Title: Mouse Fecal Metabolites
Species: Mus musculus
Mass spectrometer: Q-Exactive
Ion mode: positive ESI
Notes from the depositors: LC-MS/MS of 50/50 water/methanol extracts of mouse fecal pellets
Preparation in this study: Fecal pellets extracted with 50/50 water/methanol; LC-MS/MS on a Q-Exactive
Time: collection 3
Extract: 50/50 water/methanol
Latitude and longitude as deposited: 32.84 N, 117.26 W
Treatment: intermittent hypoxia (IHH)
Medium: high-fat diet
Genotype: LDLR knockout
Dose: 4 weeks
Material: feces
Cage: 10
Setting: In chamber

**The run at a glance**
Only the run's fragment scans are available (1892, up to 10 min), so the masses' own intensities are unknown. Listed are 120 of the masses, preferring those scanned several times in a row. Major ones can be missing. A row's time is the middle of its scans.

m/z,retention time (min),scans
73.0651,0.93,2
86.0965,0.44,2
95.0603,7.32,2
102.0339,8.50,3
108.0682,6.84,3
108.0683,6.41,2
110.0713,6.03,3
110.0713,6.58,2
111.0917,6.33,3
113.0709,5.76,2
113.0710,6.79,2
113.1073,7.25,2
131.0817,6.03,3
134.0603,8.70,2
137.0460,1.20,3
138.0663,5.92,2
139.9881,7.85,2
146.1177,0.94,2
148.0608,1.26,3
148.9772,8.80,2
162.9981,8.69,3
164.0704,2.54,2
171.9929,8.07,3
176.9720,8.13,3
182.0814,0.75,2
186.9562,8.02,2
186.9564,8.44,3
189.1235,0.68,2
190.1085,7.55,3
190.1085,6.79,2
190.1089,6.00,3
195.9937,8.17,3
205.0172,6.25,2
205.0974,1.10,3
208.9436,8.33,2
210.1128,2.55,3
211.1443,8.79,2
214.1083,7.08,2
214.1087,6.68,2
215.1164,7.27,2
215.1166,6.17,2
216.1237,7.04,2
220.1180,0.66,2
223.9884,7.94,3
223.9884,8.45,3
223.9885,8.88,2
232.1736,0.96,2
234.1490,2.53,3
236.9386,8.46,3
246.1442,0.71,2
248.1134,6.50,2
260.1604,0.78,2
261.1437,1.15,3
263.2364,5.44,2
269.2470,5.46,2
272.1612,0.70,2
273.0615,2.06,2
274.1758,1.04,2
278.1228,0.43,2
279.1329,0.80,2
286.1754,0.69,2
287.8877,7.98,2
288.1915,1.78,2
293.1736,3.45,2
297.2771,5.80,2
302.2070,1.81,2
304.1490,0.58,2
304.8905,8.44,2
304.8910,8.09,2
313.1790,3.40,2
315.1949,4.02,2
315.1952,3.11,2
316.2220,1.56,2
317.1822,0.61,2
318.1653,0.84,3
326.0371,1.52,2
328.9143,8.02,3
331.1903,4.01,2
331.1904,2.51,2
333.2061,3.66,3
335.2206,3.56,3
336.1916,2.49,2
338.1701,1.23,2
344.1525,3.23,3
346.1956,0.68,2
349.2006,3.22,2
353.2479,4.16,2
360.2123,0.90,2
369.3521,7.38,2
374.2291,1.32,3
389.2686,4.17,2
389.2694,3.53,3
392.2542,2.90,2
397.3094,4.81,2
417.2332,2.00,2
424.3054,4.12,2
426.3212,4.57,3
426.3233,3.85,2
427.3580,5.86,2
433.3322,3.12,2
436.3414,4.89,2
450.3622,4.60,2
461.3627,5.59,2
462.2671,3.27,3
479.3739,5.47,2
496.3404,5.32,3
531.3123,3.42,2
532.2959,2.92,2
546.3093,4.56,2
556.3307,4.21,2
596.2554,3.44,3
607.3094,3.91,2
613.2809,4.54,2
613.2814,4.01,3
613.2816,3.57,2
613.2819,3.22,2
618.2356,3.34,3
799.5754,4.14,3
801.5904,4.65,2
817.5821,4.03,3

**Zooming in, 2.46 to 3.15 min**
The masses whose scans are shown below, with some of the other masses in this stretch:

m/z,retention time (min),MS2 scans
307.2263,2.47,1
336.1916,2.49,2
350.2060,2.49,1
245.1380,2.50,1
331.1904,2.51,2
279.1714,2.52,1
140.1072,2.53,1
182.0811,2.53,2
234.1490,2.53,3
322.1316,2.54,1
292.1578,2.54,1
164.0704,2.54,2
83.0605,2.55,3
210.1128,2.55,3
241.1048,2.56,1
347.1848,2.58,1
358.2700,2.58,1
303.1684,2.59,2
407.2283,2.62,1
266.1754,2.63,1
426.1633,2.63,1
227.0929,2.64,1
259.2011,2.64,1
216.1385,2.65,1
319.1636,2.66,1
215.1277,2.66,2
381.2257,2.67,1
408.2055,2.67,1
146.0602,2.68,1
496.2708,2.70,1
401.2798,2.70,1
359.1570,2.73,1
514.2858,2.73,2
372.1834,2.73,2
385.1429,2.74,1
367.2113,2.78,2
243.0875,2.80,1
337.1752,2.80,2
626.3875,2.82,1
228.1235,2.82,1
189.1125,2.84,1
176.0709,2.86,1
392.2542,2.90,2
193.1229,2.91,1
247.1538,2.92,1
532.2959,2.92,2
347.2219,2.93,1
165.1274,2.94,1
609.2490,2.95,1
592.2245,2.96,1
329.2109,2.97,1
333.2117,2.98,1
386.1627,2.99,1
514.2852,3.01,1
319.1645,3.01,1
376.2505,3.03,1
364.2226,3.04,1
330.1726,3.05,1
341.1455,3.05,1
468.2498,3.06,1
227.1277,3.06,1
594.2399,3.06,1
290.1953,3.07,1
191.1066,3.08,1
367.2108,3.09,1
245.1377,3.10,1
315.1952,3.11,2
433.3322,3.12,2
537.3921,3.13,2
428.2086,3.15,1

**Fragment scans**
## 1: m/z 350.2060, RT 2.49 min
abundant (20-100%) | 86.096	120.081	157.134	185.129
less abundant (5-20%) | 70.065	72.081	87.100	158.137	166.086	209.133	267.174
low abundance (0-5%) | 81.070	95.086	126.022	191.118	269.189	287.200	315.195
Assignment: C18H28N3O4+; most likely C18H27N3O4 as [M+H]+. No structure assigned. Class: Polypeptides.
Possible structures for C18H27N3O4 [M+H]+ (probability):
- Ala-Ile-Phe, CCC(C)C(NC(=O)C(C)N)C(=O)NC(Cc1ccccc1)C(=O)O, p=0.08
- Leu-Ala-Phe, CC(C)CC(N)C(=O)NC(C)C(=O)NC(Cc1ccccc1)C(=O)O, p=0.05
- other, p=0.87
Annotated peaks:
- 209.133 C16H17+
- 191.118 C11H15N2O+ (loss of C7H13NO3)
- 185.129 C9H17N2O2+ (loss of C9H11NO2)
- 166.086 C9H12NO2+ (loss of C9H16N2O2)
- 157.134 C8H17N2O+ (loss of C10H11NO3)
- 120.081 C8H10N+
- 95.086 C7H11+
- 86.096 C5H12N+
- 81.070 C6H9+
- 72.081 C4H10N+
- 70.065 C4H8N+

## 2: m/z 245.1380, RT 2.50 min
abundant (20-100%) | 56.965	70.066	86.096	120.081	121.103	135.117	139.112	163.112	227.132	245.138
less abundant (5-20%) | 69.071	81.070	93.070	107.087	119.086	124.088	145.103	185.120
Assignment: Small ions: 135.117 C10H15+, 120.081 C8H10N+, 119.086 C9H11+, 107.087 C8H11+, 93.070 C7H9+, 86.096 C5H12N+, 81.070 C6H9+, 70.066 C4H8N+, 69.071 C5H9+. No formula scored well. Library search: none.

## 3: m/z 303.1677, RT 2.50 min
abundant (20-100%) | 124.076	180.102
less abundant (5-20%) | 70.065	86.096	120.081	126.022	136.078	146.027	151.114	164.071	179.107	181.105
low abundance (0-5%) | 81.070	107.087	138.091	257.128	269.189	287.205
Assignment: Tentative composition C17H23N2O3+.
Annotated peaks:
- 257.128 C15H17N2O2+ (loss of C2H6O)
- 180.102 C10H14NO2+ (loss of C7H9NO)
- 179.107 C11H15O2+ (loss of C6H8N2O)
- 164.071 C9H10NO2+ (loss of C8H13NO)
- 124.076 C7H10NO+ (loss of C10H13NO2)
- 120.081 C8H10N+ (loss of C9H13NO3)
- 86.096 C5H12N+
- 70.065 C4H8N+

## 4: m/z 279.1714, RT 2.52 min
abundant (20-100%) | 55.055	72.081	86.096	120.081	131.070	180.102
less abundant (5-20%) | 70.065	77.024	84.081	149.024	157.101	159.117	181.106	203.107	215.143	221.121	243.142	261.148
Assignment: Tentative composition C15H23N2O3+. Class: Carboxylic acids and derivatives.
Possible structures for C15H22N2O3 [M+H]+ (probability):
- COC(=O)C(Cc1ccccc1)NC(=O)C(N)C(C)C, p=0.15
- other, p=0.85
Annotated peaks:
- 203.107 C13H15O2+ (loss of C2H8N2O)
- 180.102 C10H14NO2+ (loss of C5H9NO)
- 159.117 C12H15+ (loss of C3H8N2O3)
- 157.101 C12H13+ (loss of C3H10N2O3)
- 149.024 C8H5O3+ (loss of C7H18N2)
- 131.070 C6H11O3+ (loss of C9H12N2)
- 120.081 C8H10N+ (loss of C7H13NO3)
- 86.096 C5H12N+ (loss of C10H11NO3)
- 84.081 C5H10N+ (loss of C10H13NO3)
- 77.024 C2H5O3+
- 72.081 C4H10N+
- 70.065 C4H8N+
- 55.055 C4H7+

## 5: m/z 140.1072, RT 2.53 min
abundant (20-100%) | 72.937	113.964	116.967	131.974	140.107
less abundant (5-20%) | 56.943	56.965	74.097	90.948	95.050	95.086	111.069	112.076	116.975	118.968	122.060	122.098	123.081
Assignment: Tentative composition C8H14NO+.

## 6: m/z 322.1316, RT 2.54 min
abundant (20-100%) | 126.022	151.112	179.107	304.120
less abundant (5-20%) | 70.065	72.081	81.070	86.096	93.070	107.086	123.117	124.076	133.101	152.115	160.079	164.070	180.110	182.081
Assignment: Tentative composition C13H24NO6S+.
Annotated peaks:
- 304.120 C13H22NO5S+ (loss of H2O)
- 182.081 C9H12NO3+
- 179.107 C11H15O2+
- 164.070 C9H10NO2+
- 160.079 C7H14NOS+ (loss of C6H10O5)
- 151.112 C10H15O+ (loss of C3H9NO5S)
- 133.101 C10H13+
- 126.022 C2H8NO3S+ (loss of C11H16O3)
- 124.076 C7H10NO+ (loss of C6H14O5S)
- 123.117 C9H15+ (loss of C4H9NO6S)
- 107.086 C8H11+
- 93.070 C7H9+
- 86.096 C5H12N+
- 81.070 C6H9+
- 72.081 C4H10N+
- 70.065 C4H8N+

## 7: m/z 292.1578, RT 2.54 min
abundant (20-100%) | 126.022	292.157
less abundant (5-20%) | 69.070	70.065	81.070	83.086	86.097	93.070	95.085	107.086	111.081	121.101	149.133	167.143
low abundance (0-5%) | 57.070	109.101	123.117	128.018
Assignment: A weak lead: FA 11:1 amide of taurine, C13H25NO4S, [M+H]+.
Annotated peaks:
- 292.157 C13H26NO4S+ precursor
- 167.143 C11H19O+ (loss of C2H7NO3S)
- 149.133 C11H17+
- 126.022 C2H8NO3S+ (loss of C11H18O)
- 121.101 C9H13+
- 111.081 C7H11O+ (loss of C6H15NO3S)
- 109.101 C8H13+ (loss of C5H13NO4S)
- 107.086 C8H11+
- 95.085 C7H11+ (loss of C6H15NO4S)
- 93.070 C7H9+
- 86.097 C5H12N+
- 83.086 C6H11+
- 81.070 C6H9+
- 70.065 C4H8N+
- 69.070 C5H9+

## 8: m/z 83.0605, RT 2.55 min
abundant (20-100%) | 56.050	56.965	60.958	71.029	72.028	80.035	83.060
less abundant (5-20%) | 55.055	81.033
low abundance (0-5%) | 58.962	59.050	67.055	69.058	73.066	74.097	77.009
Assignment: The ion is C4H7N2+. This scan alone may not settle the call. Much of the strong signal is not assigned to this ion.

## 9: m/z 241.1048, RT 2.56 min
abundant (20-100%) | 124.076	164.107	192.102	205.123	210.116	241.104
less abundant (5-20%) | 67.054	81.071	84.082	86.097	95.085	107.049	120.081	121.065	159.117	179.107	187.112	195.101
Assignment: Small ions: 120.081 C8H10N+, 95.085 C7H11+, 86.097 C5H12N+, 81.071 C6H9+, 67.054 C5H7+. No formula scored well. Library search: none.

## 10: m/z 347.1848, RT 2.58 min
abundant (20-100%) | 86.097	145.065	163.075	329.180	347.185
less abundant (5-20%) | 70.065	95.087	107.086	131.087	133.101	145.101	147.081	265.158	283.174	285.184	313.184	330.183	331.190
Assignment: Small ions: 145.101 C11H13+, 133.101 C10H13+, 107.086 C8H11+, 95.087 C7H11+, 86.097 C5H12N+, 70.065 C4H8N+. No formula scored well. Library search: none.

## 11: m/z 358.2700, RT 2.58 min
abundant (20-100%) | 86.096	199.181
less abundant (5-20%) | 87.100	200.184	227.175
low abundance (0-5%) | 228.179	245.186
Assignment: C18H36N3O4+; most likely C18H35N3O4 as [M+H]+. No structure assigned.
Possible structures for C18H35N3O4 [M+H]+ (probability):
- Leu-leu-leu, CC(C)CC(N)C(=O)NC(CC(C)C)C(=O)NC(CC(C)C)C(=O)O, p=0.15
- Ile-Ile-Ile, CCC(C)C(N)C(=O)NC(C(=O)NC(C(=O)O)C(C)CC)C(C)CC, p=0.04
- other, p=0.81
Annotated peaks:
- 245.186 C12H25N2O3+ (loss of C6H11NO)
- 227.175 C12H23N2O2+ (loss of C6H13NO2)
- 199.181 C11H23N2O+ (loss of C7H13NO3)
- 86.096 C5H12N+

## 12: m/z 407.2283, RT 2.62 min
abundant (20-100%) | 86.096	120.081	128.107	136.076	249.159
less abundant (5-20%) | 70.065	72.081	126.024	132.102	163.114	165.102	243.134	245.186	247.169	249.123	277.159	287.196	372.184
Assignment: C20H31N4O5+; most likely C20H30N4O5 as [M+H]+. No structure assigned. This scan alone may not settle the call.
Possible structures for C20H30N4O5 [M+H]+ (probability):
- Ile-Gln-Phe, CCC(C)C(N)C(=O)NC(CCC(N)=O)C(=O)NC(Cc1ccccc1)C(=O)O, p=0.29
- Leu-Gln-Phe, CC(C)CC(N)C(=O)NC(CCC(N)=O)C(=O)NC(Cc1ccccc1)C(=O)O, p=0.09
- other, p=0.62
Annotated peaks:
- 287.196 C14H27N2O4+ (loss of C6H4N2O)
- 249.159 C14H21N2O2+ (loss of C6H10N2O3)
- 249.123 C13H17N2O3+ (loss of C7H14N2O2)
- 247.169 C16H23O2+ (loss of C4H8N4O3)
- 245.186 C12H25N2O3+ (loss of C8H6N2O2)
- 243.134 C11H19N2O4+ (loss of C9H12N2O)
- 165.102 C9H13N2O+
- 136.076 C8H10NO+
- 132.102 C6H14NO2+
- 128.107 C7H14NO+
- 120.081 C8H10N+
- 86.096 C5H12N+
- 72.081 C4H10N+
- 70.065 C4H8N+

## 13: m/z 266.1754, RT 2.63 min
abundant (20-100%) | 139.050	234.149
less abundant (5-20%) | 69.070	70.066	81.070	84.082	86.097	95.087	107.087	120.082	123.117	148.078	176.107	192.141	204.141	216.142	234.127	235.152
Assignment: C15H24NO3+; most likely C15H23NO3 as [M+H]+. No structure assigned.
Annotated peaks:
- 234.149 C14H20NO2+ (loss of CH4O)
- 176.107 C11H14NO+ (loss of C4H10O2)
- 123.117 C9H15+ (loss of C6H9NO3)
- 95.087 C7H11+ (loss of C8H13NO3)
- 86.097 C5H12N+ (loss of C10H12O3)
- 84.082 C5H10N+ (loss of C10H14O3)
- 81.070 C6H9+ (loss of C9H15NO3)
- 70.066 C4H8N+ (loss of C11H16O3)
- 69.070 C5H9+ (loss of C10H15NO3)

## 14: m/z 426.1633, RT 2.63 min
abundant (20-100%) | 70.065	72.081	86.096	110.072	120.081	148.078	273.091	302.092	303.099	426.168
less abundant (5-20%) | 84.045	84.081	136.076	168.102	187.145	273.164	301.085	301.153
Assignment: Small ions: 120.081 C8H10N+, 86.096 C5H12N+, 84.081 C5H10N+, 84.045 C4H6NO+, 72.081 C4H10N+, 70.065 C4H8N+. No formula scored well. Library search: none.

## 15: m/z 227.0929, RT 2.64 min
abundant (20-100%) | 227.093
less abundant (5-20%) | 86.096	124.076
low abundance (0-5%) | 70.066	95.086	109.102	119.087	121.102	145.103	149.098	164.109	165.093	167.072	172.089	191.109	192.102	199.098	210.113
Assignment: Losses from the precursor: CO to 199.098, C2H4O2 to 167.072. Small ions: 95.086 C7H11+, 86.096 C5H12N+, 70.066 C4H8N+. No formula scored well. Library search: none.

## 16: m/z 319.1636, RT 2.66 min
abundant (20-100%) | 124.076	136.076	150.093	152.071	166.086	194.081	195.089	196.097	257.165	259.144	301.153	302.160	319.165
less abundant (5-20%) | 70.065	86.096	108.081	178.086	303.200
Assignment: Tentative composition C17H23N2O4+. This scan alone may not settle the call.
Annotated peaks:
- 319.165 C17H23N2O4+ precursor
- 301.153 C17H21N2O3+ (loss of H2O)
- 259.144 C15H19N2O2+ (loss of C2H4O2)
- 257.165 C16H21N2O+ (loss of CH2O3)
- 196.097 C10H14NO3+ (loss of C7H9NO)
- 195.089 C10H13NO3+•
- 194.081 C10H12NO3+ (loss of C7H11NO)
- 178.086 C10H12NO2+ (loss of C7H11NO2)
- 166.086 C9H12NO2+ (loss of C8H11NO2)
- 152.071 C8H10NO2+ (loss of C9H13NO2)
- 136.076 C8H10NO+ (loss of C9H13NO3)
- 124.076 C7H10NO+ (loss of C10H13NO3)
- 108.081 C7H10N+
- 86.096 C5H12N+
- 70.065 C4H8N+

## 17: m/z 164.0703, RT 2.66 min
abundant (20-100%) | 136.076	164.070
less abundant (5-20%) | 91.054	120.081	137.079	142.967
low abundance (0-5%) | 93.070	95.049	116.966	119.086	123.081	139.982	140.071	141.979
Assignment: Tentatively Tyrosine, NC(Cc1ccc(O)cc1)C(=O)O or a related isomer (C9H11NO3, [M+H-H2O]+).
Possible structures for C9H11NO3 [M+H-H2O]+ (probability):
- Tyrosine, NC(Cc1ccc(O)cc1)C(=O)O, p=0.07
- 3-Hydroxyphenylalanine, NC(Cc1cccc(O)c1)C(=O)O, p=0.03
- other, p=0.90
Annotated peaks:
- 164.070 C9H10NO2+ precursor
- 136.076 C8H10NO+ (loss of CO)
- 120.081 C8H10N+ (loss of CO2)
- 91.054 C7H7+ (loss of C2H3NO2)

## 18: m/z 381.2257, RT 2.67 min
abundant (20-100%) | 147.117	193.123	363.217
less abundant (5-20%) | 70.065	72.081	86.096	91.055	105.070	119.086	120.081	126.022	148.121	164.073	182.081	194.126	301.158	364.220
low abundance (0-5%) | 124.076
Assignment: Losses from the precursor: H2O to 363.217. Small ions: 147.117 C11H15+, 120.081 C8H10N+, 119.086 C9H11+, 105.070 C8H9+, 91.055 C7H7+, 86.096 C5H12N+, 72.081 C4H10N+, 70.065 C4H8N+. No formula scored well. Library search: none.

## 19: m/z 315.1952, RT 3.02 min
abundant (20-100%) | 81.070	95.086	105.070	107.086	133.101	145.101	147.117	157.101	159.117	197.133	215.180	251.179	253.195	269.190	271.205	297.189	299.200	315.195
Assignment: Losses from the precursor: CO2 to 271.205, CH2O2 to 269.190, CH2O2 + H2O to 251.179. Small ions: 159.117 C12H15+, 157.101 C12H13+, 147.117 C11H15+, 145.101 C11H13+, 133.101 C10H13+, 107.086 C8H11+, 105.070 C8H9+, 95.086 C7H11+, 81.070 C6H9+. No formula scored well. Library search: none.

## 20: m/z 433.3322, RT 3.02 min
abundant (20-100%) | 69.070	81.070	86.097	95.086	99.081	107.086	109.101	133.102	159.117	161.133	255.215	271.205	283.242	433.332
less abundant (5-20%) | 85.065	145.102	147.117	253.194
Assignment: Small ions: 161.133 C12H17+, 159.117 C12H15+, 147.117 C11H15+, 145.102 C11H13+, 133.102 C10H13+, 109.101 C8H13+, 107.086 C8H11+, 95.086 C7H11+, 86.097 C5H12N+, 81.070 C6H9+, 69.070 C5H9+. No formula scored well. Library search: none.

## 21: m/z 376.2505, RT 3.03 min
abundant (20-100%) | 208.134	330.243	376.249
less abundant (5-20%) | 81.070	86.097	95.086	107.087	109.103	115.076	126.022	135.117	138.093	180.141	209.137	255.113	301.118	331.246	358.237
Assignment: C22H34NO4+; most likely C22H33NO4 as [M+H]+. No structure assigned.
Possible structures for C22H33NO4 [M+H]+ (probability):
- CC1(C(=O)O)CCCC2(C)C1CCC1(C)C3=C(CCC12)CN(CCO)C3=O (in silico), p=0.12
- CC1(C(=O)O)CCCC2(C)C1CCC1(C)C3=C(CCC12)C(=O)N(CCO)C3 (in silico), p=0.03
- other, p=0.85
Annotated peaks:
- 376.249 C22H34NO4+ precursor
- 358.237 C22H32NO3+ (loss of H2O)
- 330.243 C21H32NO2+ (loss of CH2O2)
- 208.134 C12H18NO2+ (loss of C10H16O2)
- 135.117 C10H15+
- 115.076 C6H11O2+
- 95.086 C7H11+
- 86.097 C5H12N+
- 81.070 C6H9+

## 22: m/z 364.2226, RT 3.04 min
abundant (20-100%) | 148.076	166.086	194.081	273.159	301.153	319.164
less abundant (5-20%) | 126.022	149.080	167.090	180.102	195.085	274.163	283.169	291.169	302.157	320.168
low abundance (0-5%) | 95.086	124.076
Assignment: Tentative composition C19H30N3O4+. This scan alone may not settle the call.
Annotated peaks:
- 319.164 C17H23N2O4+ (loss of C2H7N)
- 301.153 C17H21N2O3+
- 291.169 C16H23N2O3+ (loss of C3H7NO)
- 273.159 C16H21N2O2+ (loss of C3H9NO2)
- 194.081 C10H12NO3+ (loss of C9H18N2O)
- 180.102 C10H14NO2+ (loss of C9H16N2O2)
- 166.086 C9H12NO2+ (loss of C10H18N2O2)
- 148.076 C9H10NO+
- 124.076 C7H10NO+
- 95.086 C7H11+

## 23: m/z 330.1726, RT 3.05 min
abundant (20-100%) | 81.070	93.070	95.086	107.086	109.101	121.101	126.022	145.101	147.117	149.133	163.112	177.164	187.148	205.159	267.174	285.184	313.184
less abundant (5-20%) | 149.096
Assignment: Tentative composition C16H28NO4S+. This scan alone may not settle the call.
Annotated peaks:
- 205.159 C14H21O+ (loss of C2H7NO3S)
- 187.148 C14H19+
- 177.164 C13H21+ (loss of C3H7NO4S)
- 163.112 C11H15O+ (loss of C5H13NO3S)
- 149.133 C11H17+ (loss of C5H11NO4S)
- 149.096 C10H13O+ (loss of C6H15NO3S)
- 147.117 C11H15+ (loss of C5H13NO4S)
- 145.101 C11H13+
- 126.022 C2H8NO3S+
- 121.101 C9H13+
- 109.101 C8H13+
- 107.086 C8H11+
- 95.086 C7H11+
- 93.070 C7H9+
- 81.070 C6H9+

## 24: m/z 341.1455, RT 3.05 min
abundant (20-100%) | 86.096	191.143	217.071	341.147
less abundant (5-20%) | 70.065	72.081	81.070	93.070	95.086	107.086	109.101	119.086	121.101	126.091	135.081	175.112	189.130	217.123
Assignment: Tentative composition C17H22N2NaO4+. This scan alone may not settle the call.
Annotated peaks:
- 341.147 C17H22N2NaO4+ precursor
- 217.123 C14H17O2+ (loss of C3H5N2NaO2)
- 217.071 C10H12NNaO3+•
- 191.143 C13H19O+ (loss of C4H3N2NaO3)
- 175.112 C12H15O+ (loss of C5H7N2NaO3)
- 135.081 C9H11O+
- 126.091 C7H12NO+
- 121.101 C9H13+
- 119.086 C9H11+
- 109.101 C8H13+
- 107.086 C8H11+
- 95.086 C7H11+
- 93.070 C7H9+
- 86.096 C5H12N+
- 81.070 C6H9+
- 72.081 C4H10N+
- 70.065 C4H8N+

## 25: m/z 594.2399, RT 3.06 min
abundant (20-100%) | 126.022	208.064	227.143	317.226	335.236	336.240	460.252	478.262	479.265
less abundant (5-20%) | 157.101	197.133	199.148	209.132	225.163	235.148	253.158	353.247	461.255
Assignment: C26H44NO10S2+; most likely C26H43NO10S2 as [M+H]+. No structure assigned. Class: Steroids and steroid derivatives.
Annotated peaks:
- 478.262 C22H40NO10+ (loss of C4H4S2)
- 460.252 C22H38NO9+ (loss of C4H6OS2)
- 353.247 C24H33O2+
- 335.236 C24H31O+
- 317.226 C24H29+
- 253.158 C18H21O+
- 235.148 C18H19+
- 227.143 C16H19O+
- 225.163 C17H21+
- 209.132 C16H17+
- 208.064 C7H14NO4S+
- 199.148 C15H19+
- 197.133 C15H17+
- 157.101 C12H13+
- 126.022 C2H8NO3S+

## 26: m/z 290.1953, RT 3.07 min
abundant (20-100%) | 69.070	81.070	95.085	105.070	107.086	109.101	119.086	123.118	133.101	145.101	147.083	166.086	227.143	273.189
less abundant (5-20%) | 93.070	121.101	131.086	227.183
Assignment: C14H28NO5+; most likely C14H24O5 as [M+NH4]+. No structure assigned. This scan alone may not settle the call.
Annotated peaks:
- 145.101 C11H13+
- 133.101 C10H13+
- 131.086 C10H11+
- 121.101 C9H13+
- 119.086 C9H11+
- 109.101 C8H13+ (loss of C6H15NO5)
- 107.086 C8H11+
- 105.070 C8H9+
- 95.085 C7H11+ (loss of C7H17NO5)
- 93.070 C7H9+
- 81.070 C6H9+
- 69.070 C5H9+

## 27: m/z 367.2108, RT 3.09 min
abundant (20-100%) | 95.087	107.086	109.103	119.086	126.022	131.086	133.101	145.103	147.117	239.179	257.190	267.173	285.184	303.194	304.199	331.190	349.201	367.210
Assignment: Losses from the precursor: H2O to 349.201, 2 H2O to 331.190, CH2O2 + H2O to 303.194. Small ions: 147.117 C11H15+, 133.101 C10H13+, 131.086 C10H11+, 119.086 C9H11+, 107.086 C8H11+, 95.087 C7H11+. No formula scored well. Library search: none.

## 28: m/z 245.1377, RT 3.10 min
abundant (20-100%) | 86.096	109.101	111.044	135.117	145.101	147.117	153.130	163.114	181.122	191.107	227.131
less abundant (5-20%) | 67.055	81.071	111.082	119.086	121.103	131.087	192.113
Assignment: Losses from the precursor: 3 H2O to 191.107, CH2O2 + H2O to 181.122. Small ions: 147.117 C11H15+, 145.101 C11H13+, 135.117 C10H15+, 119.086 C9H11+, 111.082 C7H11O+, 109.101 C8H13+, 86.096 C5H12N+, 81.071 C6H9+, 67.055 C5H7+. No formula scored well. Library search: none.

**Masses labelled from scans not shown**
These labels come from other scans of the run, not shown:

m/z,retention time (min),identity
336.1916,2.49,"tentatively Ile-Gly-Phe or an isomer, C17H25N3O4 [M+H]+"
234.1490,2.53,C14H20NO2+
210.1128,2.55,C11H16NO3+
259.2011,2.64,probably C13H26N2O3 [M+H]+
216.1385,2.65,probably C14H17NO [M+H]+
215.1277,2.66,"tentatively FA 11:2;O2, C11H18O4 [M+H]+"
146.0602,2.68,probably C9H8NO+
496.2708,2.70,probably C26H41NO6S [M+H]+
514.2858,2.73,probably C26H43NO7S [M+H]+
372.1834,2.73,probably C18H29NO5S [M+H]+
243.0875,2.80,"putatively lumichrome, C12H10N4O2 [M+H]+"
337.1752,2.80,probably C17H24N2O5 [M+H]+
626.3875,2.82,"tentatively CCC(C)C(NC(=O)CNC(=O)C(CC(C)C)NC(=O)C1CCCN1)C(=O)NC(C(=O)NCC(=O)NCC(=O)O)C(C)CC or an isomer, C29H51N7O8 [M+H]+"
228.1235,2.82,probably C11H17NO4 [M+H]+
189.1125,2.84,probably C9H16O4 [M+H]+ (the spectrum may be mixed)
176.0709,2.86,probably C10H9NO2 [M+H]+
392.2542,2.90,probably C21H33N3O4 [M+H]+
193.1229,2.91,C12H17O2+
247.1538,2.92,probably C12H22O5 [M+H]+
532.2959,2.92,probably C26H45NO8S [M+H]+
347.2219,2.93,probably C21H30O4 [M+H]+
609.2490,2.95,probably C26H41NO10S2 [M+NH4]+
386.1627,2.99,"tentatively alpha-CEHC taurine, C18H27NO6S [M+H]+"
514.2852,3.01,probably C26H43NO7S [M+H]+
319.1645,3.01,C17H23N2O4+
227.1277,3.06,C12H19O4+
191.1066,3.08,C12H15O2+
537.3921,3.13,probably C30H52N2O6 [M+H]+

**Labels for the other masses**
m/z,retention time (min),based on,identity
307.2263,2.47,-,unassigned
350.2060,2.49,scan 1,probably C18H27N3O4 [M+H]+
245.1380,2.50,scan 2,unassigned
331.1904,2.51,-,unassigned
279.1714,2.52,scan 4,tentatively C15H23N2O3+
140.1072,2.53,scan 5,tentatively C8H14NO+
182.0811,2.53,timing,probably [M+H]+ of the molecule that gives 164.0704 (tentatively Tyrosine or an isomer)
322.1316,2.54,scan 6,tentatively C13H24NO6S+
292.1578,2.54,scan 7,"tentatively FA 11:1 amide of taurine, C13H25NO4S [M+H]+"
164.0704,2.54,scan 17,"tentatively Tyrosine or an isomer, C9H11NO3 [M+H-H2O]+"
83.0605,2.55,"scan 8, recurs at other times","probably C4H7N2+ (the spectrum may be mixed) (perhaps background, or a peak's tail)"
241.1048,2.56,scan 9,unassigned
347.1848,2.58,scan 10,unassigned
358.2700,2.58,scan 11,probably C18H35N3O4 [M+H]+
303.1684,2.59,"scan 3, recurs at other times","tentatively C17H23N2O3+ (perhaps background, or a peak's tail)"
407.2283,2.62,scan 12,probably C20H30N4O5 [M+H]+
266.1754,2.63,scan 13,probably C15H23NO3 [M+H]+
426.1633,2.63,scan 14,unassigned
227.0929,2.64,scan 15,unassigned
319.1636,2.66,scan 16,tentatively C17H23N2O4+
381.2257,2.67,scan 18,unassigned
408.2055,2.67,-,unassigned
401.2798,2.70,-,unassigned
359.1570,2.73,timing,probably [M+Na]+ of the molecule that gives 337.1752 (C17H24N2O5)
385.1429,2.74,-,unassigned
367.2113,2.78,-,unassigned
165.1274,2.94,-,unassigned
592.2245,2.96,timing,probably [M+H]+ of the molecule that gives 609.2490 (C26H41NO10S2)
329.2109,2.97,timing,probably [M+H-H2O]+ of the molecule that gives 347.2219 (C21H30O4)
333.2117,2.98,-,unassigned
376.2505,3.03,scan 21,probably C22H33NO4 [M+H]+
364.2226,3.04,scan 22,tentatively C19H30N3O4+
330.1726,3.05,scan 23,tentatively C16H28NO4S+
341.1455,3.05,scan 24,tentatively C17H22N2NaO4+
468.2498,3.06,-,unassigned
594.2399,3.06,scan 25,probably C26H43NO10S2 [M+H]+
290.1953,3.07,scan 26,probably C14H24O5 [M+NH4]+
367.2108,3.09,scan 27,unassigned
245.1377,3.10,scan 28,unassigned
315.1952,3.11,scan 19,unassigned
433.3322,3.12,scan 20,unassigned
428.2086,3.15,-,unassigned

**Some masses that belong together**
- At 2.54 min, 2 masses probably come from one molecule, tentatively Tyrosine or an isomer (C9H11NO3): 164.0704 [M+H-H2O]+ and 182.0811 [M+H]+.
- At 2.80 min, 2 masses probably come from one molecule, C17H24N2O5: 337.1752 [M+H]+ and 359.1570 [M+Na]+.
- At 2.93 min, 2 masses probably come from one molecule, C21H30O4: 347.2219 [M+H]+ and 329.2109 [M+H-H2O]+.
- At 2.95 min, 2 masses probably come from one molecule, C26H41NO10S2: 609.2490 [M+NH4]+ and 592.2245 [M+H]+.